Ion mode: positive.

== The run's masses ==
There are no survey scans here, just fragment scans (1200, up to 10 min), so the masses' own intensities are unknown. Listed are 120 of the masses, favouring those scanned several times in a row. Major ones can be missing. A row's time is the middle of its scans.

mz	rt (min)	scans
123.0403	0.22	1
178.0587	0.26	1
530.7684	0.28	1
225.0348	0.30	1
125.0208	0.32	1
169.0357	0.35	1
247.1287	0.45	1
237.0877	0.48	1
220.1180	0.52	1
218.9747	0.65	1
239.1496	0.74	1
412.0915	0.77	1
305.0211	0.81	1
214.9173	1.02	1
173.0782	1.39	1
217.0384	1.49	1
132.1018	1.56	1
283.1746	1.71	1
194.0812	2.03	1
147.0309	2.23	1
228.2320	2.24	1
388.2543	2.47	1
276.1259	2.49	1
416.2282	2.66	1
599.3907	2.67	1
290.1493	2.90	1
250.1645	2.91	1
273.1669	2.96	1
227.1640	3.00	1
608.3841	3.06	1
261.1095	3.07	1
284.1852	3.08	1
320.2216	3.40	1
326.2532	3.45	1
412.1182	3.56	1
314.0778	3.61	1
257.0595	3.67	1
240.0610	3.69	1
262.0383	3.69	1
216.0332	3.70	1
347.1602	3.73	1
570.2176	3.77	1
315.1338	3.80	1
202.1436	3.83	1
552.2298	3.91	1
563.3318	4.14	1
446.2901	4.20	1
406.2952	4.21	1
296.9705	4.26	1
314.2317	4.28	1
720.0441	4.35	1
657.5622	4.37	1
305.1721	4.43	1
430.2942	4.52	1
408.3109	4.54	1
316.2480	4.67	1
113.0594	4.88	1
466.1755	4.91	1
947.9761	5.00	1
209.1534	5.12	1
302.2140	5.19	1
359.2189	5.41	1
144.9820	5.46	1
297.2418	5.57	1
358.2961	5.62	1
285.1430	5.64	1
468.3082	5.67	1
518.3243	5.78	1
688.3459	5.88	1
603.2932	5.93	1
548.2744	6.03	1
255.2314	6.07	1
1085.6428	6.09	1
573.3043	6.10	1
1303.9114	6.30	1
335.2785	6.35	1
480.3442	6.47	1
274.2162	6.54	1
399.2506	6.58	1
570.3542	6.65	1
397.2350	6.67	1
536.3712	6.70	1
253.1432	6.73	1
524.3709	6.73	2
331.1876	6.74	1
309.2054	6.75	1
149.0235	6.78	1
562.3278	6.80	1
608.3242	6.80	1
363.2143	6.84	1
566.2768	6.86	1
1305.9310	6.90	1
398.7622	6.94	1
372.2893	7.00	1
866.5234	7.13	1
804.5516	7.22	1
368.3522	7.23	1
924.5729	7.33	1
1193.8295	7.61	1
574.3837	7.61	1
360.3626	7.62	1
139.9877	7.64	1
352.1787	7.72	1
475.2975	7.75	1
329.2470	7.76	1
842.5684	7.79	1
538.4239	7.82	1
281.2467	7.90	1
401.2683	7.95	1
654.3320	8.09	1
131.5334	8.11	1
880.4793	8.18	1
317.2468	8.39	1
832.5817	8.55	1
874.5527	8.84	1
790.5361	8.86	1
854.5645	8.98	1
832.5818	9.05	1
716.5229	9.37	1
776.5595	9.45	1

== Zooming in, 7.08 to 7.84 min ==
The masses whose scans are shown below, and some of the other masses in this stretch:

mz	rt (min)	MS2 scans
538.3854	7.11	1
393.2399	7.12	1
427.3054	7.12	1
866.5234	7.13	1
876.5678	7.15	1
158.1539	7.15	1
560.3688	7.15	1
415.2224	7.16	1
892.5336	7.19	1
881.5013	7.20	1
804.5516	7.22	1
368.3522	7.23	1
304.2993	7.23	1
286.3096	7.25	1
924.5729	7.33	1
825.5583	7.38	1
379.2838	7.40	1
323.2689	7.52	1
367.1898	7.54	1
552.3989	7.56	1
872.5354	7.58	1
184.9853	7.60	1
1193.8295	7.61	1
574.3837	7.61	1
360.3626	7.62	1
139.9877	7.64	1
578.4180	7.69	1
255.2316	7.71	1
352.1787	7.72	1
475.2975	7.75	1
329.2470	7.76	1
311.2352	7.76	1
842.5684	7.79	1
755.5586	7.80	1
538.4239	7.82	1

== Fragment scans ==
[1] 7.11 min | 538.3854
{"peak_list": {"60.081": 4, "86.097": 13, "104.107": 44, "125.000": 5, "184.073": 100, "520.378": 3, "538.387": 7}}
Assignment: Level 3: LPC 19:0 | C27H56NO7P | [M+H]+. Branching and the place of the chain on the backbone are not determined.
Fragment ions: 86.097 C5H12N+; 104.107 C5H14NO+; 125.000 C2H6O4P+; 184.073 C5H15NO4P+; 538.387 C27H57NO7P+ precursor

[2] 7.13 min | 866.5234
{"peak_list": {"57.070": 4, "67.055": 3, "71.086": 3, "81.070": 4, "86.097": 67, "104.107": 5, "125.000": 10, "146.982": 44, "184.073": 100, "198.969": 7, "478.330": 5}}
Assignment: Small ions: 104.107 C5H14NO+, 86.097 C5H12N+.

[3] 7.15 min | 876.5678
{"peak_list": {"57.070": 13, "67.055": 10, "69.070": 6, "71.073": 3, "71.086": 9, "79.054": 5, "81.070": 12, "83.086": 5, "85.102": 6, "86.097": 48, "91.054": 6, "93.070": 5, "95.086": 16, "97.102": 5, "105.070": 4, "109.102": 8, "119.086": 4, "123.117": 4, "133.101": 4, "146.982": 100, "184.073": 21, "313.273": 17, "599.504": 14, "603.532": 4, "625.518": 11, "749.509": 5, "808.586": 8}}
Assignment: Small ions: 109.102 C8H13+, 95.086 C7H11+, 91.054 C7H7+, 86.097 C5H12N+, 85.102 C6H13+, 83.086 C6H11+, 81.070 C6H9+, 71.086 C5H11+, 69.070 C5H9+, 67.055 C5H7+, 57.070 C4H9+.

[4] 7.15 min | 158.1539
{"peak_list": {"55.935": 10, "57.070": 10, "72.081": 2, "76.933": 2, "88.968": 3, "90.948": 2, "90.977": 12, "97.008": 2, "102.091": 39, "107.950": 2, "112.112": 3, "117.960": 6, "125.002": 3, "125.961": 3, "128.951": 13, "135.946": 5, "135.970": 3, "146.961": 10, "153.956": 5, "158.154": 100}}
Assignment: Ion C9H20NO+, likely [M+H]+ of C9H19NO; structure open.

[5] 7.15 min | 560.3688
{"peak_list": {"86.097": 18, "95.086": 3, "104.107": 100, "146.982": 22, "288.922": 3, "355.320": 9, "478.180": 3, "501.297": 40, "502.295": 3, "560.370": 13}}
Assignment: Appears at about the same time as scan 1, and the two masses fit one molecule, C27H56NO7P, as [M+H]+ there and [M+Na]+ here. Likely the lipid LPC 19:0 (C27H56NO7P, [M+Na]+).
Fragment ions: 86.097 C5H12N+; 104.107 C5H14NO+; 146.982 C2H5NaO4P+; 355.320 C22H43O3+; 501.297 C24H47NaO7P+; 560.370 C27H56NNaO7P+ precursor

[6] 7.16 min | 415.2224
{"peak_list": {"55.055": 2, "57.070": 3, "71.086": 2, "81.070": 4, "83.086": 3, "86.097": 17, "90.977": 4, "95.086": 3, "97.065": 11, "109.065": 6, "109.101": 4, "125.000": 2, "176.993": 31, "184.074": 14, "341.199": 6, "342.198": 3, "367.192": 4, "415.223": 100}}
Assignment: Small ions: 109.101 C8H13+, 109.065 C7H9O+, 97.065 C6H9O+, 95.086 C7H11+, 86.097 C5H12N+, 83.086 C6H11+, 81.070 C6H9+, 71.086 C5H11+, 57.070 C4H9+, 55.055 C4H7+.

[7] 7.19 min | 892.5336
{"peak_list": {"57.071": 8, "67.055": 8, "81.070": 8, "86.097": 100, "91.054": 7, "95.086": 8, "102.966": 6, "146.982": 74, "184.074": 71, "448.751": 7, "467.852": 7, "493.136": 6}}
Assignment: Small ions: 95.086 C7H11+, 91.054 C7H7+, 86.097 C5H12N+, 81.070 C6H9+, 67.055 C5H7+, 57.071 C4H9+.

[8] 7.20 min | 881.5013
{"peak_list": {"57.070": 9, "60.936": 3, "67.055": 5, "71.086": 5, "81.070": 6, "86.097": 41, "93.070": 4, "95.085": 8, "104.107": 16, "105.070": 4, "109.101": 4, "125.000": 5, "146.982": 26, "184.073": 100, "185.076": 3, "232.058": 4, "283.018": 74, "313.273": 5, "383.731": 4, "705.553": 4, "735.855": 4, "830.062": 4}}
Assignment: Small ions: 104.107 C5H14NO+, 95.085 C7H11+, 86.097 C5H12N+, 81.070 C6H9+, 67.055 C5H7+, 57.070 C4H9+.

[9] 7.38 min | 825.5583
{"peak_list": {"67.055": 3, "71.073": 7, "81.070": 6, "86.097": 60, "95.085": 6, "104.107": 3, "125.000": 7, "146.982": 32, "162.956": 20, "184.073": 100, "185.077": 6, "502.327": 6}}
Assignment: Small ions: 95.085 C7H11+, 86.097 C5H12N+, 81.070 C6H9+.

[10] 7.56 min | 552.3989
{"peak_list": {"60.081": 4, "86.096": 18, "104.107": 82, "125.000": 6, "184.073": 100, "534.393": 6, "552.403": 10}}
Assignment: Ion C28H59NO7P+, likely [M+H]+ of C28H58NO7P; structure open. Likely class: Glycerophospholipids.
Fragment ions: 60.081 C3H10N+; 86.096 C5H12N+; 104.107 C5H14NO+; 125.000 C2H6O4P+; 184.073 C5H15NO4P+; 534.393 C28H57NO6P+; 552.403 C28H59NO7P+ precursor

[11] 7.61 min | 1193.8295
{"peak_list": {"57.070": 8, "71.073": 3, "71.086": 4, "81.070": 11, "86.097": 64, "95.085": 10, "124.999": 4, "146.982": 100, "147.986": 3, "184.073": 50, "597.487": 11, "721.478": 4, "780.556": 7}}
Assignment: Small ions: 95.085 C7H11+, 86.097 C5H12N+, 81.070 C6H9+, 57.070 C4H9+.

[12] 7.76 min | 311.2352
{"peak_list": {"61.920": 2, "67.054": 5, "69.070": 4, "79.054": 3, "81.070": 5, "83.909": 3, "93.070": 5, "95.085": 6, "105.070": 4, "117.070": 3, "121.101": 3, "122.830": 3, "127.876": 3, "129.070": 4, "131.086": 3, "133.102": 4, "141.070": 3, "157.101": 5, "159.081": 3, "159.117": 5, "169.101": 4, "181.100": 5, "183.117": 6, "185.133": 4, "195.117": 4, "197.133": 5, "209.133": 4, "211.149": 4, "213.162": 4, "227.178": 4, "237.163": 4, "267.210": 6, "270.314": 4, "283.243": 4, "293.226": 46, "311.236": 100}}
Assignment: Tentatively the lipid FA 22:6 (C22H32O2, [M+H-H2O]+).
Fragment ions: 67.054 C5H7+; 69.070 C5H9+; 79.054 C6H7+; 81.070 C6H9+; 93.070 C7H9+; 95.085 C7H11+; 105.070 C8H9+; 117.070 C9H9+; 121.101 C9H13+; 129.070 C10H9+; 131.086 C10H11+; 133.102 C10H13+; 141.070 C11H9+; 157.101 C12H13+; 159.081 C11H11O+; 159.117 C12H15+; 169.101 C13H13+; 183.117 C14H15+; 185.133 C14H17+; 195.117 C15H15+; 197.133 C15H17+; 209.133 C16H17+; 237.163 C18H21+; 267.210 C20H27+; 283.243 C21H31+; 293.226 C22H29+; 311.236 C22H31O+ precursor

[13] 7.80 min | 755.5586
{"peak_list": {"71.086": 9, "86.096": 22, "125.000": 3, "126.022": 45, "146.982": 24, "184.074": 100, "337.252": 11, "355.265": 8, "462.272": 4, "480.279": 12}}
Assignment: Small ions: 86.096 C5H12N+, 71.086 C5H11+.

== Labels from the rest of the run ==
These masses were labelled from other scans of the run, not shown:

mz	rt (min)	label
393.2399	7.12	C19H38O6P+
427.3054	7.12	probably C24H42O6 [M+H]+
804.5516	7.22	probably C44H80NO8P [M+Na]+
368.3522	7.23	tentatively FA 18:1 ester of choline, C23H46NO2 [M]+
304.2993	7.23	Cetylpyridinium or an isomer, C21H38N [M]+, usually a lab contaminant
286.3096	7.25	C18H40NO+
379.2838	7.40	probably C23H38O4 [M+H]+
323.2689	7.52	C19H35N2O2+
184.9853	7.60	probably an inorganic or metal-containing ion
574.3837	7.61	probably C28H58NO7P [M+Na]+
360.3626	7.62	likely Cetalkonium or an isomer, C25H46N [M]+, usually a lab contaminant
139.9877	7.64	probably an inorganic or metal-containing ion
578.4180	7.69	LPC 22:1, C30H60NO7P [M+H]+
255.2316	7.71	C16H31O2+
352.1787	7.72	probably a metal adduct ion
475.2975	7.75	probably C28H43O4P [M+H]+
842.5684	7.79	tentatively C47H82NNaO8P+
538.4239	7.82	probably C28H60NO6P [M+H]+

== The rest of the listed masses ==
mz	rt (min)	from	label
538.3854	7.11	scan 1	LPC 19:0, C27H56NO7P [M+H]+
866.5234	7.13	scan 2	unknown
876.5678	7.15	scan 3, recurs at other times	unknown (perhaps background, or a peak's tail)
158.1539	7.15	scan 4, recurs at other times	probably C9H19NO [M+H]+ (perhaps background, or a peak's tail)
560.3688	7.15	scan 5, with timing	probably [M+Na]+ of the molecule that gives 538.3854 (LPC 19:0)
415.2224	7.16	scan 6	unknown
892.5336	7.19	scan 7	unknown
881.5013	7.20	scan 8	unknown
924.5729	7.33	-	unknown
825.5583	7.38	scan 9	unknown
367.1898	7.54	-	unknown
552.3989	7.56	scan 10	probably C28H58NO7P [M+H]+
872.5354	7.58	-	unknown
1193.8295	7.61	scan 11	unknown
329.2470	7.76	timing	probably [M+H]+ of the molecule that gives 311.2352 (tentatively FA 22:6)
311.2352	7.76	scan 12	tentatively FA 22:6, C22H32O2 [M+H-H2O]+
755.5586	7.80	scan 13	unknown

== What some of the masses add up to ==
- At 7.11 min, 2 masses probably come from one molecule, LPC 19:0 (C27H56NO7P): 538.3854 [M+H]+ and 560.3688 [M+Na]+.
- At 7.76 min, 2 masses probably come from one molecule, tentatively FA 22:6 (C22H32O2): 311.2352 [M+H-H2O]+ and 329.2470 [M+H]+.